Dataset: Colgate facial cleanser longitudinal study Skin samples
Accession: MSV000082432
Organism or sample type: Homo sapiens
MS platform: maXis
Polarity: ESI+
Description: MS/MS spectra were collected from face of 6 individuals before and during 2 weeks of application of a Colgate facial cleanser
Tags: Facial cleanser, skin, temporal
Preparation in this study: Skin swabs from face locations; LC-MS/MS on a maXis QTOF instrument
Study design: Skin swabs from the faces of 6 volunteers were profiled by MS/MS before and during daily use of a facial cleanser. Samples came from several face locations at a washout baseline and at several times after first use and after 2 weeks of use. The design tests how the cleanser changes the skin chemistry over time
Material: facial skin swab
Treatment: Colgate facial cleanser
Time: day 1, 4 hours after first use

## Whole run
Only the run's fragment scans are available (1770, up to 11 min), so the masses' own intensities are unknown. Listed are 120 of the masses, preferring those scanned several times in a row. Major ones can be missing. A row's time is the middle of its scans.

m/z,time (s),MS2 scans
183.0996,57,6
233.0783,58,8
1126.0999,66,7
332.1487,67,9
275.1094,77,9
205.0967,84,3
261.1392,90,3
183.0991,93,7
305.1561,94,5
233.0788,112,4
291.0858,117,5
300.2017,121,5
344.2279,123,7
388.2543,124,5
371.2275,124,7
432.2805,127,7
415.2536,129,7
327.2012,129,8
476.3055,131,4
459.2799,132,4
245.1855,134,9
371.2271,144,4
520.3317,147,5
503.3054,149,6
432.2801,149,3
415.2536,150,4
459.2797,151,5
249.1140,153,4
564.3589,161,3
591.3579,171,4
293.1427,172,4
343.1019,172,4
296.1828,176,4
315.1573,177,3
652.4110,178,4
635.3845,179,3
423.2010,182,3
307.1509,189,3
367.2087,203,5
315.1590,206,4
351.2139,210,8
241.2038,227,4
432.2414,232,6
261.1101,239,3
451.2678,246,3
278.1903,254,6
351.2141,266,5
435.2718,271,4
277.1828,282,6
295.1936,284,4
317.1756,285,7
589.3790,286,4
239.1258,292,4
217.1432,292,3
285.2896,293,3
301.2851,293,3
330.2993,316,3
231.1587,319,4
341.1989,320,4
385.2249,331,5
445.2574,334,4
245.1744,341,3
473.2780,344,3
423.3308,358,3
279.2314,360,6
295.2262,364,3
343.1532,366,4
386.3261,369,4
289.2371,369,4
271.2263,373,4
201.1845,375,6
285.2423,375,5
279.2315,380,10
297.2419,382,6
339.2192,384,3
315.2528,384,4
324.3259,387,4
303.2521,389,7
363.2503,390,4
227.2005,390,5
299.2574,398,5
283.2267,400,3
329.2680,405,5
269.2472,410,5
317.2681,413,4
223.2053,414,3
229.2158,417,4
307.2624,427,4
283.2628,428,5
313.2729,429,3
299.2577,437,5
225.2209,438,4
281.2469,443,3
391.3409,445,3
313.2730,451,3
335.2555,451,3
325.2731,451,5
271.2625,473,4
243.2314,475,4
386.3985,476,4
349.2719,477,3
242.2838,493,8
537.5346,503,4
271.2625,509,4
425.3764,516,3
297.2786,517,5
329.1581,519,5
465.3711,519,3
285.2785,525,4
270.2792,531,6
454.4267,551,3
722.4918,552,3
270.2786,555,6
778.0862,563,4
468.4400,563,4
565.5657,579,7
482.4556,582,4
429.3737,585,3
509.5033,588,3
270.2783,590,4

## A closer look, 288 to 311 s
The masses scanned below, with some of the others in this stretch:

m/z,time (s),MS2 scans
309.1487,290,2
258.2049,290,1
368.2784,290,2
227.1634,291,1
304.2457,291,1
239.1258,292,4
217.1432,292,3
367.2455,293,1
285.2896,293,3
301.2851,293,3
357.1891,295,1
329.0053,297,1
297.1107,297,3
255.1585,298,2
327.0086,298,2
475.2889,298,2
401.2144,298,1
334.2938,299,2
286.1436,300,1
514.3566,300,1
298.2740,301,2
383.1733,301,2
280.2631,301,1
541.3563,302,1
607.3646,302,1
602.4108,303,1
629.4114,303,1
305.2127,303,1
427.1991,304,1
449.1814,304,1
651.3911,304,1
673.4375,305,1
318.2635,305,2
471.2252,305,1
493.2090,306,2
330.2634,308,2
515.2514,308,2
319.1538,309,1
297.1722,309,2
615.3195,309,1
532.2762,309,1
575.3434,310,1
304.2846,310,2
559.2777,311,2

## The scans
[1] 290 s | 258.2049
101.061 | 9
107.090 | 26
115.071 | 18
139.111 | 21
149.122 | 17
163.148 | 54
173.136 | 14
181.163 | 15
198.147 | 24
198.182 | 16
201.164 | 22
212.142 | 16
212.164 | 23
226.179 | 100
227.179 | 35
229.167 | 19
Losses from the precursor: CH4O to 226.179, C2H6O to 212.164, C2H4O2 to 198.182.

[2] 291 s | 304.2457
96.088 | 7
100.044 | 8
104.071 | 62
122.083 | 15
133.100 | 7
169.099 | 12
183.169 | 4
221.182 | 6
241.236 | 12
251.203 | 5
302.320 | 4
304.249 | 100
Low-mass fragments fit 104.071 C4H10NO2+.

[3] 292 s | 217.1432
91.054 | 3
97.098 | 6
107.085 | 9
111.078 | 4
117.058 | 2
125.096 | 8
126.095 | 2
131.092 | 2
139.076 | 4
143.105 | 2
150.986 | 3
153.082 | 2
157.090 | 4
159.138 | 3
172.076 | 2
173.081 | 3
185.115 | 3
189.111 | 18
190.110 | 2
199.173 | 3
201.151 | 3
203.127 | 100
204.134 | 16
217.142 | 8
C11H21O4+; most likely C11H20O4 as [M+H]+. No structure assigned.
Assigned peaks:
  107.085 = C8H11+
  125.096 = C8H13O+ loss of C3H8O3
  139.076 = C8H11O2+
  189.111 = C9H17O4+ loss of C2H4
  203.127 = C10H19O4+ loss of CH2
  217.142 = precursor
Ranked candidates for C11H20O4 [M+H]+:
  Dimethyl azelate, COC(=O)CCCCCCCC(=O)OC 0.41
  Undecanedioic acid, O=C(O)CCCCCCCCCC(=O)O 0.06
  10-Methoxy-10-oxodecanoic acid, COC(=O)CCCCCCCCC(=O)O 0.04
  other 0.49

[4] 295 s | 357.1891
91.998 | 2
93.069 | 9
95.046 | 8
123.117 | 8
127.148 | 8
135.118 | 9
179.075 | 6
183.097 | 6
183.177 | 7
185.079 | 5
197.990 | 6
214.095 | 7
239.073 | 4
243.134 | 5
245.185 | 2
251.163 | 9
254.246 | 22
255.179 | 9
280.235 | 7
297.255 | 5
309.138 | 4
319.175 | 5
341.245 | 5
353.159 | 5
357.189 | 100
Low-mass fragments fit 135.118 C10H15+, 127.148 C9H19+, 123.117 C9H15+.

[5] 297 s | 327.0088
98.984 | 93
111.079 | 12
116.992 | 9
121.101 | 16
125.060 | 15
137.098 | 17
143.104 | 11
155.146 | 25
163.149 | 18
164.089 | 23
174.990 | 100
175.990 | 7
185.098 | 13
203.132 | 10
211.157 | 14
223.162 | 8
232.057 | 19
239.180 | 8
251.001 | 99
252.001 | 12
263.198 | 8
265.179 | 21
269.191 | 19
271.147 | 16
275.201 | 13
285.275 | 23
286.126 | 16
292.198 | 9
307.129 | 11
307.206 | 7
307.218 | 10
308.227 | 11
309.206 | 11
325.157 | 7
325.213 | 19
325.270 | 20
Composition C9H19Cl3O4P+; not identified further. Much of the strong signal is not assigned to this ion.

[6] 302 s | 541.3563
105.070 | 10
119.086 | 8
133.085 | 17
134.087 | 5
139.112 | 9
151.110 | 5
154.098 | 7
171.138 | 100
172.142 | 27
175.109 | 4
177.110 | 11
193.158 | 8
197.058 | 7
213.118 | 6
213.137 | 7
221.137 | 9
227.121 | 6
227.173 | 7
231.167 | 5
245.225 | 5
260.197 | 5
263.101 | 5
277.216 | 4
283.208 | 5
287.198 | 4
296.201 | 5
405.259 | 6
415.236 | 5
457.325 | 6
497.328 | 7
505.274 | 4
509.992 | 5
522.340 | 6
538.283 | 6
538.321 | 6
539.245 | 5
C26H53O11+; most likely C26H52O11 as [M+H]+. No structure assigned. A better scan would help confirm this.
Assigned peaks:
  105.070 = C8H9+
  119.086 = C9H11+
  133.085 = C6H13O3+
  139.112 = C9H15O+
  151.110 = C10H15O+
  171.138 = C10H19O2+
  177.110 = C8H17O4+
  193.158 = C13H21O+
  197.058 = C13H9O2+
  221.137 = C10H21O5+
  245.225 = C18H29+
  277.216 = C18H29O2+
  287.198 = C19H27O2+
  497.328 = C24H49O10+ loss of C2H4O
Ranked candidates for C26H52O11 [M+H]+:
  CCCCCCCC(=O)OCCOCCOCCOCCOCCOCCOCCOCCOCCO 0.46
  CCCCC(CC)C(=O)OCCOCCOCCOCCOCCOCCOCCOCCOCCO 0.13
  other 0.41

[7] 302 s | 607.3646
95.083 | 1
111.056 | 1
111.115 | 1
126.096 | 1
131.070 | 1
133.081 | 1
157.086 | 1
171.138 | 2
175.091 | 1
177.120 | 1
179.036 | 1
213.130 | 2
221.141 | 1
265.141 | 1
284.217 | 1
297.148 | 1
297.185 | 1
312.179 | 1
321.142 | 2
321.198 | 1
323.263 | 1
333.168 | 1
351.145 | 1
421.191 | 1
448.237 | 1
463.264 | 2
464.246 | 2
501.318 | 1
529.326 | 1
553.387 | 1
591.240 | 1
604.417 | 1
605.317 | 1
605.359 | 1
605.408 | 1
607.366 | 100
Composition C28H56NaO12+; not identified further. Another ion of the same compound would help confirm this.

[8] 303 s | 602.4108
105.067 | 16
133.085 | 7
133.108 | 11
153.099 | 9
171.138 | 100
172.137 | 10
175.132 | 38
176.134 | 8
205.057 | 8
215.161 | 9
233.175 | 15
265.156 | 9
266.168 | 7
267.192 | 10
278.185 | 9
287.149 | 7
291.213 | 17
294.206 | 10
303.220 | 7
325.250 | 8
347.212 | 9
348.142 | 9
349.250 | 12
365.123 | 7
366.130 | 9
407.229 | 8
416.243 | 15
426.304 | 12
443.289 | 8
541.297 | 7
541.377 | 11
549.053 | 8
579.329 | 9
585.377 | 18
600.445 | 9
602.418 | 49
Tentatively CCCCCCCC(=O)OCCOCCOCCOCCOCCOCCOCCOCCOCCOCCO (C28H56O12, [M+NH4]+). A better scan would help confirm this.
Assigned peaks:
  133.085 = C6H13O3+
  171.138 = C10H19O2+
  175.132 = C9H19O3+
  233.175 = C12H25O4+
  265.156 = C19H21O+
  287.149 = C14H23O6+
  294.206 = C17H28NO3+
  325.250 = C23H33O+
  426.304 = C20H44NO8+
Ranked candidates for C28H56O12 [M+NH4]+:
  CCCCCCCC(=O)OCCOCCOCCOCCOCCOCCOCCOCCOCCOCCO 0.54
  CCCCC(CC)C(=O)OCCOCCOCCOCCOCCOCCOCCOCCOCCOCCO 0.15
  other 0.31

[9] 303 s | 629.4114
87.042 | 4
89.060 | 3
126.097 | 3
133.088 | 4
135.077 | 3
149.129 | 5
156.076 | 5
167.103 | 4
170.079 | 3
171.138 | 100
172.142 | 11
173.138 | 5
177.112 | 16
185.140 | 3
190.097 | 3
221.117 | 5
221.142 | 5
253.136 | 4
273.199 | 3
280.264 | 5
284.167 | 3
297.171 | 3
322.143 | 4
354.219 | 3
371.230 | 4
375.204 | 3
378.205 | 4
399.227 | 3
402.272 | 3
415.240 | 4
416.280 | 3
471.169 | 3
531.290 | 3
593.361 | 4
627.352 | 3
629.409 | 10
C30H61O13+; most likely C30H60O13 as [M+H]+. No structure assigned. A better scan would help confirm this.
Assigned peaks:
  171.138 = C10H19O2+
  177.112 = C8H17O4+
  221.117 = C13H17O3+
  629.409 = precursor
Ranked candidates for C30H60O13 [M+H]+:
  CCCCC(CC)C(=O)OCCOCCOCCOCCOCCOCCOCCOCCOCCOCCOCCO 0.06
  CCCCCCCC(=O)OCCOCCOCCOCCOCCOCCOCCOCCOCCOCCOCCO 0.05
  other 0.89

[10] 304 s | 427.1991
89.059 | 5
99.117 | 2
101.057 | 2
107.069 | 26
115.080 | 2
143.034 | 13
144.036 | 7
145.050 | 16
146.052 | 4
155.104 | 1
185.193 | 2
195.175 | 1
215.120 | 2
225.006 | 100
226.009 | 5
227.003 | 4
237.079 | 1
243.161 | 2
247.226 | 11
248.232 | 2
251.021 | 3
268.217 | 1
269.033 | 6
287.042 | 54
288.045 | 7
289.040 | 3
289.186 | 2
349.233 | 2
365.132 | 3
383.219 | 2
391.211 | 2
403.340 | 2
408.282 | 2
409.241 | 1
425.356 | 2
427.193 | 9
C18H35O9S+; most likely C18H34O9S as [M+H]+. No structure assigned. Class: Fatty Acyls.
Assigned peaks:
  89.059 = C4H9O2+
  107.069 = C4H11O3+
  143.034 = C6H7O4+
  145.050 = C6H9O4+
  225.006 = C6H9O7S+
  247.226 = C14H31O3+
  269.033 = C8H13O8S+
  287.042 = C8H15O9S+
Ranked candidates for C18H34O9S [M+H]+:
  CCCCCCCCCCOCCOCCOC(=O)CC(C(=O)O)S(=O)(=O)O (in silico) 0.09
  CCCCCCCCCCOCCOCCOC(=O)C(CC(=O)O)S(=O)(=O)O (in silico) 0.09
  other 0.82

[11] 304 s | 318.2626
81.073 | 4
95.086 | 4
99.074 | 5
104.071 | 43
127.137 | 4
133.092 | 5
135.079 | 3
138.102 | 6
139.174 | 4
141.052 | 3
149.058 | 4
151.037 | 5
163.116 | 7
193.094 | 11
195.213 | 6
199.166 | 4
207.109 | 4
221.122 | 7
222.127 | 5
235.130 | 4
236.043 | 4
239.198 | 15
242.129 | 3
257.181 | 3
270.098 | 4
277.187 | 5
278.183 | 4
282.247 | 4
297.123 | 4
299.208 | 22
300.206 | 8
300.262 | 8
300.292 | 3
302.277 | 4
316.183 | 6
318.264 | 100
Low-mass fragments fit 104.071 C4H10NO2+, 95.086 C7H11+.

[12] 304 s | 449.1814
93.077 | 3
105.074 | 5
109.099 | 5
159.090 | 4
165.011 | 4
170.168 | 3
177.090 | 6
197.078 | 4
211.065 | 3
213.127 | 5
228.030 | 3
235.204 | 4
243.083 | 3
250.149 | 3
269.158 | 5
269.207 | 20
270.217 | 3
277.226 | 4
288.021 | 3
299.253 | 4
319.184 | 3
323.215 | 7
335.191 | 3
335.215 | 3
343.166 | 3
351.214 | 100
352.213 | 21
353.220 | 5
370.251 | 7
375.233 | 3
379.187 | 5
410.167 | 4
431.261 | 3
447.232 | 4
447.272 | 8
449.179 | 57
Comes out with scan 10, and together they fit one molecule, C18H34O9S, as [M+H]+ there and [M+Na]+ here. That would make the ion C18H34NaO9S+.
Assigned peaks:
  105.074 = C5H13S+
  177.090 = C11H13O2+
  269.207 = C14H30NaO3+
  351.214 = C18H32NaO5+ loss of H2O4S
  449.179 = precursor

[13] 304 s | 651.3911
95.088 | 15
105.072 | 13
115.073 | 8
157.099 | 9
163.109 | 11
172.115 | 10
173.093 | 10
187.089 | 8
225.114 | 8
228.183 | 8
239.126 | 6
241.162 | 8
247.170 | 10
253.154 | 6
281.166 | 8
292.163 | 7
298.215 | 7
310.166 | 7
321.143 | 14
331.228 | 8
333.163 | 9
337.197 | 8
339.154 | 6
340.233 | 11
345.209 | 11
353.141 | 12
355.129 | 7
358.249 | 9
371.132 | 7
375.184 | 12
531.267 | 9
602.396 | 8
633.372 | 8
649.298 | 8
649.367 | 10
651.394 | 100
Appears at about the same time as scan 9, and the two masses fit one molecule, C30H60O13, as [M+H]+ there and [M+Na]+ here. The ion is then C30H60NaO13+.

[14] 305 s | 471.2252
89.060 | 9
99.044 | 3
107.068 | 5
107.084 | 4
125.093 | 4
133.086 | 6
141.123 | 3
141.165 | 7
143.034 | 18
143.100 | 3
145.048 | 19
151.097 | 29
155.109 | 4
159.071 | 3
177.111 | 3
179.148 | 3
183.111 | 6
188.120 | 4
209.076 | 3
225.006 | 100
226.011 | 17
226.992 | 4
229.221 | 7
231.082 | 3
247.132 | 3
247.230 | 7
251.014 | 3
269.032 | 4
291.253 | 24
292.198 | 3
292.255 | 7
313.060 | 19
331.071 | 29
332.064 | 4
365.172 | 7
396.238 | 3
C20H39O10S+; most likely C20H38O10S as [M+H]+. No structure assigned.
Assigned peaks:
  89.060 = C4H9O2+
  133.086 = C6H13O3+
  143.034 = C6H7O4+
  151.097 = C6H15O4+
  225.006 = C6H9O7S+
  291.253 = C16H35O4+
  313.060 = C10H17O9S+
  331.071 = C10H19O10S+
Ranked candidates for C20H38O10S [M+H]+:
  CCCCCCCCCCOCCOCCOCCOC(=O)CC(C(=O)O)S(=O)(=O)O (in silico) 0.09
  CCCCCCCCCCOCCOCCOCCOC(=O)C(CC(=O)O)S(=O)(=O)O (in silico) 0.06
  other 0.85

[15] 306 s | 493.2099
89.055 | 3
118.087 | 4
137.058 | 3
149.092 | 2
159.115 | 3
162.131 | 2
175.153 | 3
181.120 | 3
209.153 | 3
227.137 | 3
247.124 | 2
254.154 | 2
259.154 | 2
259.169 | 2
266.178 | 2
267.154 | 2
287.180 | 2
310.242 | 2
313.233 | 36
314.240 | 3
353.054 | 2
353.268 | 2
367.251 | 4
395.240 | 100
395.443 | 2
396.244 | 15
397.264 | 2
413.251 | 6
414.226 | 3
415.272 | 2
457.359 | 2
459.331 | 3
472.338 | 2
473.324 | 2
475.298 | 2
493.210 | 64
Elutes with scan 14, and the two masses fit one molecule, C20H38O10S, as [M+H]+ there and [M+Na]+ here. That would make the ion C20H38NaO10S+.
Assigned peaks:
  313.233 = C16H34NaO4+
  395.240 = C20H36NaO6+ loss of H2O4S
  413.251 = C20H38NaO7+ loss of SO3
  493.210 = precursor

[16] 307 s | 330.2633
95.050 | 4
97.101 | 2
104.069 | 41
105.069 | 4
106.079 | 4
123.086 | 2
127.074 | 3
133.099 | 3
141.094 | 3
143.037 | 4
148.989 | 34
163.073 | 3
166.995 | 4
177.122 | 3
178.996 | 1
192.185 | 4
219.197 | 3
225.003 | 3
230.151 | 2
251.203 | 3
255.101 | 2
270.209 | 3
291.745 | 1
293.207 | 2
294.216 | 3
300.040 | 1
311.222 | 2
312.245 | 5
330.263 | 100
Best ion formula, uncertain: C18H36NO4+.

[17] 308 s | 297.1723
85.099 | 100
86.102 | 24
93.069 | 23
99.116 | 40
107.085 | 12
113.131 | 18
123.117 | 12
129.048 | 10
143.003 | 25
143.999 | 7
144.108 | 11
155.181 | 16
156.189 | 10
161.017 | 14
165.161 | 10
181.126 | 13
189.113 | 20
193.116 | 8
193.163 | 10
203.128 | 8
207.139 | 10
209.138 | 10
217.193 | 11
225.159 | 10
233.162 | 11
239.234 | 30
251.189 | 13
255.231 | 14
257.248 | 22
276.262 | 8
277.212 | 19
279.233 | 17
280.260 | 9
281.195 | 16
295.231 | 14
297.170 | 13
Low-mass fragments fit 123.117 C9H15+, 113.131 C8H17+, 107.085 C8H11+, 99.116 C7H15+.

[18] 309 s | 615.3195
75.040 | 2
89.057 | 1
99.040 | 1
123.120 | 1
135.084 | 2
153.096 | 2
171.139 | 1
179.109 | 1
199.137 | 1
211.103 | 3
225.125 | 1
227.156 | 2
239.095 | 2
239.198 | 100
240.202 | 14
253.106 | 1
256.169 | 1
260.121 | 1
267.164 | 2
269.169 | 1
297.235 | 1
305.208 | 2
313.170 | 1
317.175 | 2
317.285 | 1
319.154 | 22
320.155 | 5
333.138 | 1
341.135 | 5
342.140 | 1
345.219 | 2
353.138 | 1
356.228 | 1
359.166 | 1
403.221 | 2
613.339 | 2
Best ion formula, uncertain: C26H56NaO10S2+.
Ranked candidates for C13H28O5S [2M+Na]+:
  13-hydroxytridecyl hydrogen sulfate, O=S(=O)(O)OCCCCCCCCCCCCCO 0.08
  CCCCCCCCCCOCCCOS(=O)(=O)O (in silico) 0.03
  other 0.89

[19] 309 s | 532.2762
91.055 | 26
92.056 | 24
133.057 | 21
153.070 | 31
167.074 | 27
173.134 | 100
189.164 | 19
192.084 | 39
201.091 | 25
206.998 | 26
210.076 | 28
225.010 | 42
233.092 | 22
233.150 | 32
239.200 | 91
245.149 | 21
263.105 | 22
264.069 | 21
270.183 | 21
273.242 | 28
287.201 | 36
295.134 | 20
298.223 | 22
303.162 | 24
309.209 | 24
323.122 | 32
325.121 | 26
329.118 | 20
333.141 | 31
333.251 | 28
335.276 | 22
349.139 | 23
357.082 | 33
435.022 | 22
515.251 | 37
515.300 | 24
Best ion formula, uncertain: C22H46NO11S+. Another ion of the same compound would help confirm this.
Assigned peaks:
  91.055 = C7H7+
  153.070 = C12H9+
  167.074 = C6H15O3S+
  189.164 = C14H21+
  192.084 = C11H14NS+
  201.091 = C13H13O2+
  210.076 = C10H12NO4+
  239.200 = C15H27O2+
  263.105 = C18H15O2+
  273.242 = C16H33O3+
  309.209 = C15H33O4S+
  335.276 = C18H39O5+
  515.251 = C22H43O11S+ loss of NH3

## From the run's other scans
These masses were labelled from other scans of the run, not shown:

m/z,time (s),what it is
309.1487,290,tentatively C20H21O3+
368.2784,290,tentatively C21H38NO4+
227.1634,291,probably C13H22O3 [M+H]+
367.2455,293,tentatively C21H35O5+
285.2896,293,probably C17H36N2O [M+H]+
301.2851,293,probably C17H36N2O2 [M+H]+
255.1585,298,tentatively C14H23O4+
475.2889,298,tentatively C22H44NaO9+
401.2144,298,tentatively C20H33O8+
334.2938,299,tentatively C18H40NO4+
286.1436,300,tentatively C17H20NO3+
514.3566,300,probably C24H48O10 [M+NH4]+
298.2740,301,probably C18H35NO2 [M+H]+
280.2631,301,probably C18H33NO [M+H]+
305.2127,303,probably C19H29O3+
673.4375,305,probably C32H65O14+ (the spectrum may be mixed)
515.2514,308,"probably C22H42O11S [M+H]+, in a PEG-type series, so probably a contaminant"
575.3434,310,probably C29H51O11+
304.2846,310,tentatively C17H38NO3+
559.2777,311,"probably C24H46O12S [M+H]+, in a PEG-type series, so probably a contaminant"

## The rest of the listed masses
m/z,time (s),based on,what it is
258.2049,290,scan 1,no label
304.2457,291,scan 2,no label
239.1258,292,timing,probably [M+Na]+ of the molecule that gives 217.1432 (C11H20O4)
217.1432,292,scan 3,probably C11H20O4 [M+H]+
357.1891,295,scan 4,no label
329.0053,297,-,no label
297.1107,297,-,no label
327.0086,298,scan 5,probably C9H19Cl3O4P+ (the spectrum may be mixed)
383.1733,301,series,"likely an ethoxylated polymer, in a series 44.026 Da apart in neutral mass"
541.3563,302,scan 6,probably C26H52O11 [M+H]+
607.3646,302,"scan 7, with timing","probably [M+Na]+ of the molecule that gives 602.4108 (tentatively CCCCCCCC(=O)OCCOCCOCCOCCOCCOCCOCCOCCOCCOCCO), usually a lab contaminant"
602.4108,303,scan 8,"tentatively CCCCCCCC(=O)OCCOCCOCCOCCOCCOCCOCCOCCOCCOCCO, C28H56O12 [M+NH4]+, usually a lab contaminant"
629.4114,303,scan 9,probably C30H60O13 [M+H]+
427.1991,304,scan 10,"probably C18H34O9S [M+H]+, in a PEG-type series, so probably a contaminant"
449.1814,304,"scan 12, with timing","probably [M+Na]+ of the molecule that gives 427.1991 (C18H34O9S), in a PEG-type series, so probably a contaminant"
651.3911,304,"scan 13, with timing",probably [M+Na]+ of the molecule that gives 629.4114 (C30H60O13)
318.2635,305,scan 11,no label
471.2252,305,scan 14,"probably C20H38O10S [M+H]+, in a PEG-type series, so probably a contaminant"
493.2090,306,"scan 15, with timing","probably [M+Na]+ of the molecule that gives 471.2252 (C20H38O10S), in a PEG-type series, so probably a contaminant"
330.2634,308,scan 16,tentatively C18H36NO4+
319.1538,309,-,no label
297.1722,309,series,"likely an ethoxylated polymer, in a series 44.026 Da apart in neutral mass"
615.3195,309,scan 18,tentatively C26H56NaO10S2+
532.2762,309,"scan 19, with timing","probably [M+NH4]+ of the molecule that gives 515.2514 (C22H42O11S), in a PEG-type series, so probably a contaminant"

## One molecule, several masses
- At 292 s, 2 masses probably come from one molecule, C11H20O4: 217.1432 [M+H]+ and 239.1258 [M+Na]+.
- At 303 s, 2 masses probably come from one molecule, tentatively CCCCCCCC(=O)OCCOCCOCCOCCOCCOCCOCCOCCOCCOCCO (C28H56O12), usually a lab contaminant: 602.4108 [M+NH4]+ and 607.3646 [M+Na]+.
- At 303 s, 2 masses probably come from one molecule, C30H60O13: 629.4114 [M+H]+ and 651.3911 [M+Na]+.
- At 304 s, 2 masses probably come from one molecule, C18H34O9S, in a PEG-type series, so probably a contaminant: 427.1991 [M+H]+ and 449.1814 [M+Na]+.
- At 305 s, 2 masses probably come from one molecule, C20H38O10S, in a PEG-type series, so probably a contaminant: 471.2252 [M+H]+ and 493.2090 [M+Na]+.
- At 308 s, 2 masses probably come from one molecule, C22H42O11S, in a PEG-type series, so probably a contaminant: 515.2514 [M+H]+ and 532.2762 [M+NH4]+.